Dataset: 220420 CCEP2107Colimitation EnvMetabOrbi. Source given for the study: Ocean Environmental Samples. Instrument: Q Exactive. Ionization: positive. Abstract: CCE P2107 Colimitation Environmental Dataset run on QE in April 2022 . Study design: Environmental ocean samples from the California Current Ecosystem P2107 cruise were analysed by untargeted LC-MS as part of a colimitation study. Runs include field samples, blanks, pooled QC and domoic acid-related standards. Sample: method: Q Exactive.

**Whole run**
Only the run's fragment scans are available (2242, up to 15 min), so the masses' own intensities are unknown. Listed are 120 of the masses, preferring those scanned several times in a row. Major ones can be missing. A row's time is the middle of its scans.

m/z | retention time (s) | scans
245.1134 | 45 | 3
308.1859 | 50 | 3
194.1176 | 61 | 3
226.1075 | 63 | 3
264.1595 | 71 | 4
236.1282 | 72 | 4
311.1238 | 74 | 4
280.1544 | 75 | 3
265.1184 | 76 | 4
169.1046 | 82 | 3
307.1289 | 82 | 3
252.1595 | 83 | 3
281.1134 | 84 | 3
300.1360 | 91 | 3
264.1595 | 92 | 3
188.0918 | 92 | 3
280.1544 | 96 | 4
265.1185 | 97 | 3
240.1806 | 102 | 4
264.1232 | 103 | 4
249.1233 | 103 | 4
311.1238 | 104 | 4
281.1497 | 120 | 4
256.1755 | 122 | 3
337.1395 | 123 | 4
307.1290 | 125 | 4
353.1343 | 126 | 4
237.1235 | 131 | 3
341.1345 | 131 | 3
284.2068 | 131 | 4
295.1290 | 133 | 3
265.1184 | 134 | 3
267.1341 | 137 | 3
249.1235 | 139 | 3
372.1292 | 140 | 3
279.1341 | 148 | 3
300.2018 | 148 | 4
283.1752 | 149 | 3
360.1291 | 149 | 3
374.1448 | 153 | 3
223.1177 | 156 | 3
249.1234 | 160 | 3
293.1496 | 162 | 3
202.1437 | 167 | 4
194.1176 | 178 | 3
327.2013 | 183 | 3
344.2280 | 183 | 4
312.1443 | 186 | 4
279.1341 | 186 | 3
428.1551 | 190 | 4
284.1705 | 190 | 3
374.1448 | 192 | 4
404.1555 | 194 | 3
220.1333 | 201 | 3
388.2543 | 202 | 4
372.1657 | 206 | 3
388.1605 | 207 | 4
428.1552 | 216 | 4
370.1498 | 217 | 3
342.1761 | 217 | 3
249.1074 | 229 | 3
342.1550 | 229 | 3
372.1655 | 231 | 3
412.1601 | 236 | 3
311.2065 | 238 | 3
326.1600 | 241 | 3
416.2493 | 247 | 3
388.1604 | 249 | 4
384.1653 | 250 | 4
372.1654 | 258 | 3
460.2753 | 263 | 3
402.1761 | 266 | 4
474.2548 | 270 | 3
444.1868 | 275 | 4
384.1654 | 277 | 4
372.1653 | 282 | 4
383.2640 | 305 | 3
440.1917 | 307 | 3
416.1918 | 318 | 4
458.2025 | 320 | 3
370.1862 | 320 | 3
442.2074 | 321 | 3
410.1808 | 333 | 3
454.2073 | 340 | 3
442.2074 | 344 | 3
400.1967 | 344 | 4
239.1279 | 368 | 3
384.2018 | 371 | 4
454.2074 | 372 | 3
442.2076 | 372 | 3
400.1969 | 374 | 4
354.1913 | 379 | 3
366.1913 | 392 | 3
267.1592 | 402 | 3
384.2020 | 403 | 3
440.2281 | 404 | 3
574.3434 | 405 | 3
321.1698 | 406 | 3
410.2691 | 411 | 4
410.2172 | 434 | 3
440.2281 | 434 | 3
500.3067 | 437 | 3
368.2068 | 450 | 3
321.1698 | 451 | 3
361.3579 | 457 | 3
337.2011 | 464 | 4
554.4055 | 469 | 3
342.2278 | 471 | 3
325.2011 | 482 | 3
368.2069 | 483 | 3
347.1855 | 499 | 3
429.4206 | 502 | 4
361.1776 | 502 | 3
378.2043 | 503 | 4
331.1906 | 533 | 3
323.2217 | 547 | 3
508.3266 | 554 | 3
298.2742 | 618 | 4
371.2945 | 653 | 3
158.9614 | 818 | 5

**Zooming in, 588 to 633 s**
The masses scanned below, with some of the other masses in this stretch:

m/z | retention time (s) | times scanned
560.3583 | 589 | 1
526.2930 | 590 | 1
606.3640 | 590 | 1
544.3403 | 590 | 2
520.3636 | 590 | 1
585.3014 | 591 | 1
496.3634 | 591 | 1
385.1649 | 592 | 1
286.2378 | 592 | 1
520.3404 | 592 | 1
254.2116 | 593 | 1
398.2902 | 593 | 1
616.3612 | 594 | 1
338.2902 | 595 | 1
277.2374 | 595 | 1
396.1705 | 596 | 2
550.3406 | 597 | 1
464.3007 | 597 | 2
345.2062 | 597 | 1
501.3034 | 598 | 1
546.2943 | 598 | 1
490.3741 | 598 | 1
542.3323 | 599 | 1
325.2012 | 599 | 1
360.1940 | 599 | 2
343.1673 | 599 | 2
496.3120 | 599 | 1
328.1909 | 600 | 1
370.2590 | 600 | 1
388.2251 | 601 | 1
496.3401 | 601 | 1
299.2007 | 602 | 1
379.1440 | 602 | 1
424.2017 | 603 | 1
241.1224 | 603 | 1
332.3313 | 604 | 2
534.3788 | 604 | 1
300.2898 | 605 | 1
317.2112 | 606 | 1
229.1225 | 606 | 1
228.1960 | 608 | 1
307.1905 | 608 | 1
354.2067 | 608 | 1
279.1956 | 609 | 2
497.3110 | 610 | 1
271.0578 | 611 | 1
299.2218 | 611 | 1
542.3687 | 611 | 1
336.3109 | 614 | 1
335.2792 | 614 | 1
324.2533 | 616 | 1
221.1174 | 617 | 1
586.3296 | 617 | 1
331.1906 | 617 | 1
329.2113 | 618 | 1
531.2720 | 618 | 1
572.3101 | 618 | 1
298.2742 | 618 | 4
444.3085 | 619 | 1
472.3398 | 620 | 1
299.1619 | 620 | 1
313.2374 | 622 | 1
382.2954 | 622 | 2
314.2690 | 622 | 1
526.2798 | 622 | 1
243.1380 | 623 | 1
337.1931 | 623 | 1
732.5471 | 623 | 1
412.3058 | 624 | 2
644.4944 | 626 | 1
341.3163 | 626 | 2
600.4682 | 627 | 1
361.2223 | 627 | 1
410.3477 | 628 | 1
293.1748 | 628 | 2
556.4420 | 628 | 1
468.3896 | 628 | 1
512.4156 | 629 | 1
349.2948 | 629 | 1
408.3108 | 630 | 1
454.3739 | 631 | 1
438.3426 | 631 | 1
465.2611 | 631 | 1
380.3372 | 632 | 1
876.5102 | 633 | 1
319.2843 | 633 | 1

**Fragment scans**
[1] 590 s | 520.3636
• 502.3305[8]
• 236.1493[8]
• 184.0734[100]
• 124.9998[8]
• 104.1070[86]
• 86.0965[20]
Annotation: Candidate ion formulas, none certain: C30H50NO6+, score 0.86. Under C30H50NO6+: peaks explained: 236.1493 C10H22NO5+, 104.1070 C5H14NO+, 86.0965 C5H12N+.

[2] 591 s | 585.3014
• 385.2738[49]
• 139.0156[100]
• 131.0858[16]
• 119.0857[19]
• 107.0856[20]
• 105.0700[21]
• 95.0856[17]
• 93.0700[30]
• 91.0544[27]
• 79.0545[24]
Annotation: Small ions: 131.0858 C10H11+, 119.0857 C9H11+, 107.0856 C8H11+, 105.0700 C8H9+, 95.0856 C7H11+, 93.0700 C7H9+, 91.0544 C7H7+, 79.0545 C6H7+.

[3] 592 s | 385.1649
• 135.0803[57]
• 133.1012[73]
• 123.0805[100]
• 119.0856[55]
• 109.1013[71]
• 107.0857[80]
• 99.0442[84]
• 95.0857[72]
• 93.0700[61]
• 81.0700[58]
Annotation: Ion formula C22H25O6+; adduct and structure open. This scan alone may not settle the call. (p = 0.96).
Peaks:
81.0700 C6H9+
93.0700 C7H9+
95.0857 C7H11+
99.0442 C5H7O2+
107.0857 C8H11+
109.1013 C8H13+
119.0856 C9H11+
123.0805 C8H11O+
133.1012 C10H13+
135.0803 C9H11O+

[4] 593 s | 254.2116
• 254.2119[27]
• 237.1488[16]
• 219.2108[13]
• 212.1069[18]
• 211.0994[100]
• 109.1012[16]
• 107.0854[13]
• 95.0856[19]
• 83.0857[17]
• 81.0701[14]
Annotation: Ion formula C15H28NO2+; adduct and structure open.

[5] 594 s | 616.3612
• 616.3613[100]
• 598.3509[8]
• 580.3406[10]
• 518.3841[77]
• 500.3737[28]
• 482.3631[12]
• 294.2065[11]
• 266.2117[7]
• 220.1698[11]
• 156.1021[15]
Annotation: Candidate ion formulas, none certain: C33H55KNO7+, score 0.27. Mass differences fit H2O to 598.3509, 2 H2O to 580.3406, H3PO4 to 518.3841. Small ions: 156.1021 C8H14NO2+.

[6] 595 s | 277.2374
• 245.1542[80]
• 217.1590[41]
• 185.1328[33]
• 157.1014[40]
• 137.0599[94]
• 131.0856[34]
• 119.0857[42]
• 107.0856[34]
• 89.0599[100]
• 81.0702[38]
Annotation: Tentatively 2-[2-(2-nonoxyethoxy)ethoxy]ethanol, CCCCCCCCCOCCOCCOCCO or a related isomer (C15H32O4, [M+H]+).

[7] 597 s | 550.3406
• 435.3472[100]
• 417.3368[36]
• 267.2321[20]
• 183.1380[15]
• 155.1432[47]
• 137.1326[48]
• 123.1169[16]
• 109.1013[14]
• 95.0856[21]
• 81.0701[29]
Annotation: Ion C27H52NO8S+, likely [M+NH4]+ of C27H48O8S; structure open. (p = 0.89).
Peaks:
81.0701 C6H9+
95.0856 C7H11+
109.1013 C8H13+
123.1169 C9H15+
137.1326 C10H17+
155.1432 C10H19O+
183.1380 C11H19O2+
267.2321 C17H31O2+

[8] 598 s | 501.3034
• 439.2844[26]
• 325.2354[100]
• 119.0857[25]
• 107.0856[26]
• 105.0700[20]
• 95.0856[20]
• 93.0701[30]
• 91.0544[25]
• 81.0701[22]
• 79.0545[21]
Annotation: Candidate ion formulas, none certain: C24H46NaO9+, score 0.32. Small ions: 119.0857 C9H11+, 107.0856 C8H11+, 105.0700 C8H9+, 95.0856 C7H11+, 93.0701 C7H9+, 91.0544 C7H7+, 81.0701 C6H9+, 79.0545 C6H7+.

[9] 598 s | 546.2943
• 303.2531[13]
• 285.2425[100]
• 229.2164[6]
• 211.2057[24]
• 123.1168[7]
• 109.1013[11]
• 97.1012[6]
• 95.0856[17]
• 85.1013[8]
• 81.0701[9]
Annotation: Tentatively the lipid SQMG 14:0 (C23H44O11S, [M+NH4]+). (p = 0.67).
Peaks:
81.0701 C6H9+
85.1013 C6H13+
95.0856 C7H11+
97.1012 C7H13+
109.1013 C8H13+
123.1168 C9H15+
211.2057 C14H27O+
229.2164 C14H29O2+
285.2425 C17H33O3+
303.2531 C17H35O4+

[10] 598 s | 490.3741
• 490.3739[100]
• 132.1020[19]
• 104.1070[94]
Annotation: Likely LDGCC 16:0, CCCCCCCCCCCCCCCC(=O)OCC(O)COC(OCC[N+](C)(C)C)C(=O)[O-] or a close isomer (C26H51NO7, [M+H]+). (p = 0.84).
Peaks:
104.1070 C5H14NO+
132.1020 C6H14NO2+
490.3739 C26H52NO7+ (precursor)

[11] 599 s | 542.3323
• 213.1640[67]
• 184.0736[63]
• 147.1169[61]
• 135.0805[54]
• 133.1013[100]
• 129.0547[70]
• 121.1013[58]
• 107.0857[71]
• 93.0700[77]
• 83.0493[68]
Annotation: Candidate ion formulas, none certain: C28H48NO9+, score 0.81. Under C28H48NO9+: assigned ions: 213.1640 C16H21+, 147.1169 C11H15+, 135.0805 C9H11O+, 133.1013 C10H13+, 129.0547 C6H9O3+, 121.1013 C9H13+, 107.0857 C8H11+, 93.0700 C7H9+, 83.0493 C5H7O+.

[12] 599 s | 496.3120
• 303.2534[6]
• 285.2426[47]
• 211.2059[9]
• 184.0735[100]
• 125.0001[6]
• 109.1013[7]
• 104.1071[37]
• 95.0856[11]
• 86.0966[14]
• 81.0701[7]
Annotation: Small ions: 109.1013 C8H13+, 104.1071 C5H14NO+, 95.0856 C7H11+, 86.0966 C5H12N+, 81.0701 C6H9+.

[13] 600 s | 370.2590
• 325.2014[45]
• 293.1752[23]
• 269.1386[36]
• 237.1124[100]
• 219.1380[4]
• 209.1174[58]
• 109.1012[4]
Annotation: Ion formula probably C20H36NO5+. (p = 0.58).
Peaks:
109.1012 C8H13+
209.1174 C12H17O3+
269.1386 C14H21O5+
293.1752 C17H25O4+
325.2014 C18H29O5+ (loss of C2H7N)

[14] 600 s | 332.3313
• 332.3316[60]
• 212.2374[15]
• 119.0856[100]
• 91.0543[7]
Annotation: Likely dodecyl-[(4-ethylphenyl)methyl]-dimethylazanium, CCCCCCCCCCCC[N+](C)(C)Cc1ccc(CC)cc1 or a close isomer (C23H42N, [M]+). (p = 0.71). Class: Benzene and substituted derivatives.
Peaks:
91.0543 C7H7+
119.0856 C9H11+
212.2374 C14H30N+
332.3316 C23H42N+ (precursor)

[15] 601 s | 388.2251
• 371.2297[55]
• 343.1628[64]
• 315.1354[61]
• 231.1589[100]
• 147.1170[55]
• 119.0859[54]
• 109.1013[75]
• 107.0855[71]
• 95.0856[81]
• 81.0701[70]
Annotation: Small ions: 147.1170 C11H15+, 119.0859 C9H11+, 109.1013 C8H13+, 107.0855 C8H11+, 95.0856 C7H11+, 81.0701 C6H9+.

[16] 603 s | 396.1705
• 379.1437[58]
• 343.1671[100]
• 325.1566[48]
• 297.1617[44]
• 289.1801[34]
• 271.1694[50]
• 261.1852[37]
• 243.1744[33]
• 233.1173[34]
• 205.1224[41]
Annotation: Ion formula C18H32Cl2NO4+; adduct and structure open. (p = 0.91).
Peaks:
205.1224 C13H17O2+
243.1744 C17H23O+
261.1852 C17H25O2+
297.1617 C17H26ClO2+
379.1437 C18H29Cl2O4+ (loss of NH3)

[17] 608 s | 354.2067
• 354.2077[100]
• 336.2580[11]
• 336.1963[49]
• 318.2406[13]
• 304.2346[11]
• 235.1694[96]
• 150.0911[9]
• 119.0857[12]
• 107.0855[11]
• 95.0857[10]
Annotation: Ion formula C22H28NO3+; adduct and structure open. (p = 1.00).
Peaks:
95.0857 C7H11+
107.0855 C8H11+
119.0857 C9H11+
150.0911 C9H12NO+
235.1694 C15H23O2+
336.1963 C22H26NO2+ (loss of H2O)
354.2077 C22H28NO3+ (precursor)

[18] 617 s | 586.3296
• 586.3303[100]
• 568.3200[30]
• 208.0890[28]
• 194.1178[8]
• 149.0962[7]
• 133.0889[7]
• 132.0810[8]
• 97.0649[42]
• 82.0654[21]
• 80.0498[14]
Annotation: Candidate ion formulas, none certain: C33H49NO6P+, score 0.90. Under C33H49NO6P+: assigned ions: 568.3200 C33H47NO5P+, 194.1178 C11H16NO2+, 149.0962 C10H13O+, 132.0810 C9H10N+, 97.0649 C6H9O+, 82.0654 C5H8N+, 80.0498 C5H6N+. Mass differences fit H2O to 568.3200.

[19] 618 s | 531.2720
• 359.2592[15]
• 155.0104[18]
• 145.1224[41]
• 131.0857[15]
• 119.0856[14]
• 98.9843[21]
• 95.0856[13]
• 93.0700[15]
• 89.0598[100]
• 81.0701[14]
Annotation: Tentatively the lipid LPG 20:5 (C26H43O9P, [M+H]+). (p = 0.57).
Peaks:
81.0701 C6H9+
89.0598 C4H9O2+
93.0700 C7H9+
95.0856 C7H11+
98.9843 H4O4P+
119.0856 C9H11+
131.0857 C10H11+
145.1224 C8H17O2+
155.0104 C3H8O5P+
359.2592 C23H35O3+

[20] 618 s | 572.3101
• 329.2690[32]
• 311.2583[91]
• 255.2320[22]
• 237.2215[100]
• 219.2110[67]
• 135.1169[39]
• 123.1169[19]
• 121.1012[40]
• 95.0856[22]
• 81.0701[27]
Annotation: Likely the lipid SQMG 16:1 (C25H46O11S, [M+NH4]+). (p = 0.79).
Peaks:
81.0701 C6H9+
95.0856 C7H11+
121.1012 C9H13+
123.1169 C9H15+
135.1169 C10H15+
219.2110 C16H27+
237.2215 C16H29O+
255.2320 C16H31O2+
311.2583 C19H35O3+
329.2690 C19H37O4+

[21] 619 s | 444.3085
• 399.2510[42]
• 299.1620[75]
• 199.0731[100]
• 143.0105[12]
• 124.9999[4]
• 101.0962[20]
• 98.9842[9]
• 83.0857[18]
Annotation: Ion C20H47NO7P+, likely [M+NH4]+ of C20H43O7P; structure open. (p = 0.85).
Peaks:
83.0857 C6H11+
98.9842 H4O4P+
101.0962 C6H13O+
124.9999 C2H6O4P+
143.0105 C2H8O5P+
199.0731 C6H16O5P+
299.1620 C12H28O6P+
399.2510 C18H40O7P+ (loss of C2H7N)
Ranked candidates for C20H43O7P [M+NH4]+:
CCCCCCOCCOP(=O)(OCCOCCCC)OCCOCCCC (in silico), p=0.10
none of these, p=0.90

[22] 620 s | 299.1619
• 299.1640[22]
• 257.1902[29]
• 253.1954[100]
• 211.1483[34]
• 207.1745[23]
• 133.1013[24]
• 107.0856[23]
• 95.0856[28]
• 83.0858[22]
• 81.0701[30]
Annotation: Ion formula C12H28O6P+; adduct and structure open. (p = 0.98). Class: Organic phosphoric acids and derivatives. This scan alone may not settle the call.
Peaks:
81.0701 C6H9+
83.0858 C6H11+
95.0856 C7H11+
107.0856 C8H11+
133.1013 C10H13+
299.1640 C12H28O6P+ (precursor)

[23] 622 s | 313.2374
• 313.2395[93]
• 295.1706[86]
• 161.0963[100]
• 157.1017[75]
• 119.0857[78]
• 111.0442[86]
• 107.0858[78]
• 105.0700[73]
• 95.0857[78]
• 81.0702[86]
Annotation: Ion formula probably C18H33O4+. (p = 0.80).
Peaks:
81.0702 C6H9+
95.0857 C7H11+
105.0700 C8H9+
107.0858 C8H11+
111.0442 C6H7O2+
119.0857 C9H11+
157.1017 C12H13+
161.0963 C11H13O+
313.2395 C18H33O4+ (precursor)

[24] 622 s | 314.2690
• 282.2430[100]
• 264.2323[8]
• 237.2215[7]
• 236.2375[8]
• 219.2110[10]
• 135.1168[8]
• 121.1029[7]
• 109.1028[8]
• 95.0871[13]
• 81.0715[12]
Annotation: Ion C18H36NO3+, likely [M+H]+ of C18H35NO3; structure open. (p = 0.90).
Peaks:
135.1168 C10H15+
219.2110 C16H27+
236.2375 C16H30N+ (loss of C2H6O3)
237.2215 C16H29O+ (loss of C2H7NO2)
264.2323 C17H30NO+
282.2430 C17H32NO2+ (loss of CH4O)

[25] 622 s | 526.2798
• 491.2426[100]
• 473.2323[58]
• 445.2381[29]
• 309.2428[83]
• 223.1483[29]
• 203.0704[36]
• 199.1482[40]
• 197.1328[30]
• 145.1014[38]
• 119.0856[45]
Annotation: Ion C30H40NO7+, likely [M+NH4]+ of C30H36O7; structure open. (p = 0.83).
Peaks:
119.0856 C9H11+
145.1014 C11H13+
197.1328 C15H17+
199.1482 C15H19+
203.0704 C12H11O3+
223.1483 C17H19+
309.2428 C19H33O3+
445.2381 C29H33O4+
473.2323 C30H33O5+ (loss of 2 H2O + NH3)
491.2426 C30H35O6+ (loss of H2O + NH3)

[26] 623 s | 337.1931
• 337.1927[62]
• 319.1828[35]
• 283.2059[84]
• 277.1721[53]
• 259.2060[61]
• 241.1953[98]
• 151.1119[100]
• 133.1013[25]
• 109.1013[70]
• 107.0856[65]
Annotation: Candidate ion formulas, none certain: C20H30ClO2+, score 0.39. Mass differences fit H2O to 319.1828, C2H4O2 to 277.1721. Small ions: 151.1119 C10H15O+, 133.1013 C10H13+, 109.1013 C8H13+, 107.0856 C8H11+.

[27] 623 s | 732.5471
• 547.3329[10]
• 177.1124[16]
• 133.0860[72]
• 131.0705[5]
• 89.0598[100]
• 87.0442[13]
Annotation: Tentatively CCCCCCCCCCCCOCCOCCOCCOCCOCCOCCOCCOCCOCCOCCOCCOCCO or a related isomer (C36H74O13, [M+NH4]+). (p = 0.52). Class: Organooxygen compounds.
Peaks:
87.0442 C4H7O2+
89.0598 C4H9O2+
131.0705 C6H11O3+
133.0860 C6H13O3+
177.1124 C8H17O4+
547.3329 C24H51O13+

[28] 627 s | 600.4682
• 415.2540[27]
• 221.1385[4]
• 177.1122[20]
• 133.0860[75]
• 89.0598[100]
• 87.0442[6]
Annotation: Likely Polidocanol, CCCCCCCCCCCCOCCOCCOCCOCCOCCOCCOCCOCCOCCO or a close isomer (C30H62O10, [M+NH4]+). (p = 0.86). Class: Organooxygen compounds.
Peaks:
87.0442 C4H7O2+
89.0598 C4H9O2+
133.0860 C6H13O3+
177.1122 C8H17O4+
221.1385 C10H21O5+
415.2540 C18H39O10+

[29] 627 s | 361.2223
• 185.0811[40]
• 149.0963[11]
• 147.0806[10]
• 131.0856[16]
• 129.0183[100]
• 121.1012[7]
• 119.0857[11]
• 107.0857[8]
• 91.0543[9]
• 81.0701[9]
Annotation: Tentatively Tributyl citrate, CCCCOC(=O)CC(O)(CC(=O)OCCCC)C(=O)OCCCC or a related isomer (C18H32O7, [M+H]+). (p = 0.68).
Peaks:
81.0701 C6H9+
91.0543 C7H7+
107.0857 C8H11+
119.0857 C9H11+
121.1012 C9H13+
129.0183 C5H5O4+
131.0856 C10H11+
147.0806 C10H11O+
149.0963 C10H13O+
185.0811 C9H13O4+

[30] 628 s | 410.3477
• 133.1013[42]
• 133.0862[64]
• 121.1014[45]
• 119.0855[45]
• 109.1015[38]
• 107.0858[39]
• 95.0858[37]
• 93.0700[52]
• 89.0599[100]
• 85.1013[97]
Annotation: Ion C21H48NO6+, likely [M+NH4]+ of C21H44O6; structure open. (p = 0.93). Class: Organooxygen compounds. This scan alone may not settle the call.
Peaks:
85.1013 C6H13+
93.0700 C7H9+
95.0858 C7H11+
107.0858 C8H11+
109.1015 C8H13+
119.0855 C9H11+
121.1014 C9H13+
133.1013 C10H13+
Ranked candidates for C21H44O6 [M+NH4]+:
2-[2-[2-[2-(2-undecoxyethoxy)ethoxy]ethoxy]ethoxy]ethanol, CCCCCCCCCCCOCCOCCOCCOCCOCCO, p=0.16
none of these, p=0.84

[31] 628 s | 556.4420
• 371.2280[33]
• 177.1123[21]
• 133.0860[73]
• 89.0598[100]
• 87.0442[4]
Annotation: Likely Octaethylene glycol monododecyl ether, CCCCCCCCCCCCOCCOCCOCCOCCOCCOCCOCCOCCO or a close isomer (C28H58O9, [M+NH4]+). (p = 0.75). Class: Organooxygen compounds.
Peaks:
87.0442 C4H7O2+
89.0598 C4H9O2+
133.0860 C6H13O3+
177.1123 C8H17O4+
371.2280 C16H35O9+

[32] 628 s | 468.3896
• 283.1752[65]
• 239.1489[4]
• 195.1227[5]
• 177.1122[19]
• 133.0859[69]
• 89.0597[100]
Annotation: Ion C24H54NO7+, likely [M+NH4]+ of C24H50O7; structure open. (p = 0.84). Class: Organooxygen compounds.
Peaks:
195.1227 C8H19O5+
239.1489 C10H23O6+
283.1752 C12H27O7+
Ranked candidates for C24H50O7 [M+NH4]+:
Hexaethylene glycol monododecyl ether, CCCCCCCCCCCCOCCOCCOCCOCCOCCOCCO, p=0.29
CCCCCCCCCCC(C)OCCOCCOCCOCCOCCOCCO (in silico), p=0.05
none of these, p=0.66

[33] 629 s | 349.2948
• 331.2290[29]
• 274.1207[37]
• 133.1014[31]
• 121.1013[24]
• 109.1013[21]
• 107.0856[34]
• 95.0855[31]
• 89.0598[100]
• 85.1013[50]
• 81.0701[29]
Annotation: Ion C19H41O5+, likely [M+H]+ of C19H40O5; structure open. (p = 0.92). Class: Organooxygen compounds. This scan alone may not settle the call.
Peaks:
81.0701 C6H9+
85.1013 C6H13+
95.0855 C7H11+
107.0856 C8H11+
109.1013 C8H13+
121.1013 C9H13+
133.1014 C10H13+
Ranked candidates for C19H40O5 [M+H]+:
2-[2-[2-(2-undecoxyethoxy)ethoxy]ethoxy]ethanol, CCCCCCCCCCCOCCOCCOCCOCCO, p=0.24
none of these, p=0.76

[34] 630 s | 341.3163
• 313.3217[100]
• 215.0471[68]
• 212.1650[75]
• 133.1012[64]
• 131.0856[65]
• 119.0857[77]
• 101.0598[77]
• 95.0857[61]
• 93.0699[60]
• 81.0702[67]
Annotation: Ion C20H41N2O2+, likely [M+H]+ of C20H40N2O2; structure open. This scan alone may not settle the call. (p = 0.86).
Peaks:
81.0702 C6H9+
93.0699 C7H9+
95.0857 C7H11+
101.0598 C5H9O2+
119.0857 C9H11+
131.0856 C10H11+
133.1012 C10H13+
212.1650 C12H22NO2+
313.3217 C19H41N2O+ (loss of CO)

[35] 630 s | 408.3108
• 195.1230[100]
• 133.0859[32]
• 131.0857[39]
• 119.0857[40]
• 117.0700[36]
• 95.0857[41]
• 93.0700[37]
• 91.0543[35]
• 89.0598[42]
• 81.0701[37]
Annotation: Ion C24H42NO4+, likely [M+NH4]+ of C24H38O4; structure open. (p = 1.00).
Peaks:
81.0701 C6H9+
91.0543 C7H7+
93.0700 C7H9+
95.0857 C7H11+
117.0700 C9H9+
119.0857 C9H11+
131.0857 C10H11+
Ranked candidates for C24H38O4 [M+NH4]+:
12-Ketolithocholic acid, CC(CCC(=O)O)C1CCC2C3CCC4CC(O)CCC4(C)C3CC(=O)C12C, p=0.12
CC(C)=CCCCCC(O)C=CC1C(O)CC2CC(=CCCCC(=O)O)CC21, p=0.06
CCCCCC(O)C#CC#CCCCCCCCCCC1CC(CO)OC1=O, p=0.04
none of these, p=0.78

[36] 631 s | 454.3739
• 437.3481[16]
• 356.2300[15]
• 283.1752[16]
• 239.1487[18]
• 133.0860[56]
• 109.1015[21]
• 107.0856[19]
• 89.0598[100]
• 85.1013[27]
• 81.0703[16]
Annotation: Ion C23H52NO7+, likely [M+NH4]+ of C23H48O7; structure open. (p = 0.82). Class: Organooxygen compounds. This scan alone may not settle the call.
Peaks:
81.0703 C6H9+
85.1013 C6H13+
89.0598 C4H9O2+
107.0856 C8H11+
109.1015 C8H13+
133.0860 C6H13O3+
239.1487 C10H23O6+
283.1752 C12H27O7+
437.3481 C23H49O7+ (loss of NH3)

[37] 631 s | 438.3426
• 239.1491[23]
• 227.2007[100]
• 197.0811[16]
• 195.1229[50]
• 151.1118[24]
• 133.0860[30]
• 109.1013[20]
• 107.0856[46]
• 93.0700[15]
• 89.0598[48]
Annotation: Ion C22H48NO7+, likely [M+NH4]+ of C22H44O7; structure open. (p = 0.94).
Peaks:
89.0598 C4H9O2+
93.0700 C7H9+
107.0856 C8H11+
109.1013 C8H13+
133.0860 C6H13O3+
151.1118 C10H15O+
195.1229 C8H19O5+
197.0811 C10H13O4+
227.2007 C14H27O2+
239.1491 C10H23O6+
Ranked candidates for C22H44O7 [M+NH4]+:
CCCCCCCCCCCC(=O)OCCOCCOCCOCCOCCO, p=0.44
none of these, p=0.56

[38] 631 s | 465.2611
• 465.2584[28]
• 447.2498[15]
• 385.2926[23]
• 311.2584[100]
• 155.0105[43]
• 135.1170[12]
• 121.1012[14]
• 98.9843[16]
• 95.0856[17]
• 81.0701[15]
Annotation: Ion formula probably C22H42O8P+. (p = 0.81).
Peaks:
81.0701 C6H9+
95.0856 C7H11+
98.9843 H4O4P+
121.1012 C9H13+
135.1170 C10H15+
155.0105 C3H8O5P+
311.2584 C19H35O3+
447.2498 C22H40O7P+ (loss of H2O)
465.2584 C22H42O8P+ (precursor)

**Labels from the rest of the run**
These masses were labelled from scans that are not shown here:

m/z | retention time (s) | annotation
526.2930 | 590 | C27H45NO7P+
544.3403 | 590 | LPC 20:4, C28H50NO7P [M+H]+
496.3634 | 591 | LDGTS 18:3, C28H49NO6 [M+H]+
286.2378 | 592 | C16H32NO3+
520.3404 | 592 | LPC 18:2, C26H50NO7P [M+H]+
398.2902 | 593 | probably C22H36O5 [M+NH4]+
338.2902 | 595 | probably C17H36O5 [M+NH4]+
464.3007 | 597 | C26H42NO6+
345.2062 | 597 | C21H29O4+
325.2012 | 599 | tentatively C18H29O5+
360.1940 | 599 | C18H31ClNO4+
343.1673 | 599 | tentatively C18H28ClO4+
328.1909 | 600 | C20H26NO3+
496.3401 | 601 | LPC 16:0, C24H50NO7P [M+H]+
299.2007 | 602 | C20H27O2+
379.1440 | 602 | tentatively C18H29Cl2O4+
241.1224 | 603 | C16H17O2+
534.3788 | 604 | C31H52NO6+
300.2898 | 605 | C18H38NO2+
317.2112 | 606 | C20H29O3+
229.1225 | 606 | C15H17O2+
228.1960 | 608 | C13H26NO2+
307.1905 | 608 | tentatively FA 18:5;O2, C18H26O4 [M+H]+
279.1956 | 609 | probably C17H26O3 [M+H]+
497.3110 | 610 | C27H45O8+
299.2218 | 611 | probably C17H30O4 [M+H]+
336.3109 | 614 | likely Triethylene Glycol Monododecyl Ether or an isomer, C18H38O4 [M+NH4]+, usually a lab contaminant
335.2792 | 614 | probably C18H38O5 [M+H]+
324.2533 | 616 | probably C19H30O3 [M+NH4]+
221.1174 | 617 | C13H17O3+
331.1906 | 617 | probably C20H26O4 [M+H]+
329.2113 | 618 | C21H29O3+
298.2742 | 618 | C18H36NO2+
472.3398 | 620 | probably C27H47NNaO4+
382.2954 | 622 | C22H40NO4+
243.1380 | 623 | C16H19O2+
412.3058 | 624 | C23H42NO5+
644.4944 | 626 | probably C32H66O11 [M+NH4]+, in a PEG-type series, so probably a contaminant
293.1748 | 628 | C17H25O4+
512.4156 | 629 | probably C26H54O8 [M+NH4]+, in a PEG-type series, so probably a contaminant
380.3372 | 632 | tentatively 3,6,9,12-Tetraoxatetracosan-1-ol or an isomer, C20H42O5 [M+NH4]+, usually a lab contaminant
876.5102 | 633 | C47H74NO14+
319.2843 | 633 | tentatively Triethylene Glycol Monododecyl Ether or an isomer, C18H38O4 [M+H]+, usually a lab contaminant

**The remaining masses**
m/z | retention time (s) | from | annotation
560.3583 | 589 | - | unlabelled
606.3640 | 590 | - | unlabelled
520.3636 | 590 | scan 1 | unlabelled
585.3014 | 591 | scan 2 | unlabelled
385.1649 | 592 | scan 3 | probably C22H25O6+
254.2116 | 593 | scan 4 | probably C15H28NO2+
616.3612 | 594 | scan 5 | unlabelled
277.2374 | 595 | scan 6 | tentatively 2-[2-(2-nonoxyethoxy)ethoxy]ethanol or an isomer, C15H32O4 [M+H]+, usually a lab contaminant
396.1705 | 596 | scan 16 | C18H32Cl2NO4+
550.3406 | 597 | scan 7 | probably C27H48O8S [M+NH4]+
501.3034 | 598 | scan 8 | unlabelled
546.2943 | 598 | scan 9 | tentatively SQMG 14:0, C23H44O11S [M+NH4]+
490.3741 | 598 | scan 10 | likely LDGCC 16:0 or an isomer, C26H51NO7 [M+H]+
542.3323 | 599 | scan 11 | unlabelled
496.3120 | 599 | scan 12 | unlabelled
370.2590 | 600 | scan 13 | tentatively C20H36NO5+
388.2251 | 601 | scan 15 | unlabelled
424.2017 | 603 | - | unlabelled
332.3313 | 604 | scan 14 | likely dodecyl-[(4-ethylphenyl)methyl]-dimethylazanium or an isomer, C23H42N [M]+, usually a lab contaminant
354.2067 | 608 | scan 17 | C22H28NO3+
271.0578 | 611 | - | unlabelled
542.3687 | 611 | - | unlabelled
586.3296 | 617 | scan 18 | unlabelled
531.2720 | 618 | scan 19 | tentatively LPG 20:5, C26H43O9P [M+H]+
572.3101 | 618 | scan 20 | likely SQMG 16:1, C25H46O11S [M+NH4]+
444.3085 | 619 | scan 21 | probably C20H43O7P [M+NH4]+
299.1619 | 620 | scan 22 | probably C12H28O6P+
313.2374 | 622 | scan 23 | tentatively C18H33O4+
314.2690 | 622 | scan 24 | probably C18H35NO3 [M+H]+
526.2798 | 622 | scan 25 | probably C30H36O7 [M+NH4]+
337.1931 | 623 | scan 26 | unlabelled
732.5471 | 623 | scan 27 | tentatively CCCCCCCCCCCCOCCOCCOCCOCCOCCOCCOCCOCCOCCOCCOCCOCCO or an isomer, C36H74O13 [M+NH4]+, usually a lab contaminant
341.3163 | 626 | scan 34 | probably C20H40N2O2 [M+H]+
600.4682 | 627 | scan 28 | likely Polidocanol or an isomer, C30H62O10 [M+NH4]+, usually a lab contaminant
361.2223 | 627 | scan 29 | tentatively Tributyl citrate or an isomer, C18H32O7 [M+H]+, usually a lab contaminant
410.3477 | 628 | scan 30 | probably C21H44O6 [M+NH4]+
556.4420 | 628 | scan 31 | likely Octaethylene glycol monododecyl ether or an isomer, C28H58O9 [M+NH4]+, usually a lab contaminant
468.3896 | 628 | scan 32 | probably C24H50O7 [M+NH4]+, in a PEG-type series, so probably a contaminant
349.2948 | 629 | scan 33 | probably C19H40O5 [M+H]+
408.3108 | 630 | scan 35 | probably C24H38O4 [M+NH4]+
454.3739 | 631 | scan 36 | probably C23H48O7 [M+NH4]+
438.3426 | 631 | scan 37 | probably C22H44O7 [M+NH4]+
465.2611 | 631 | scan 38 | tentatively C22H42O8P+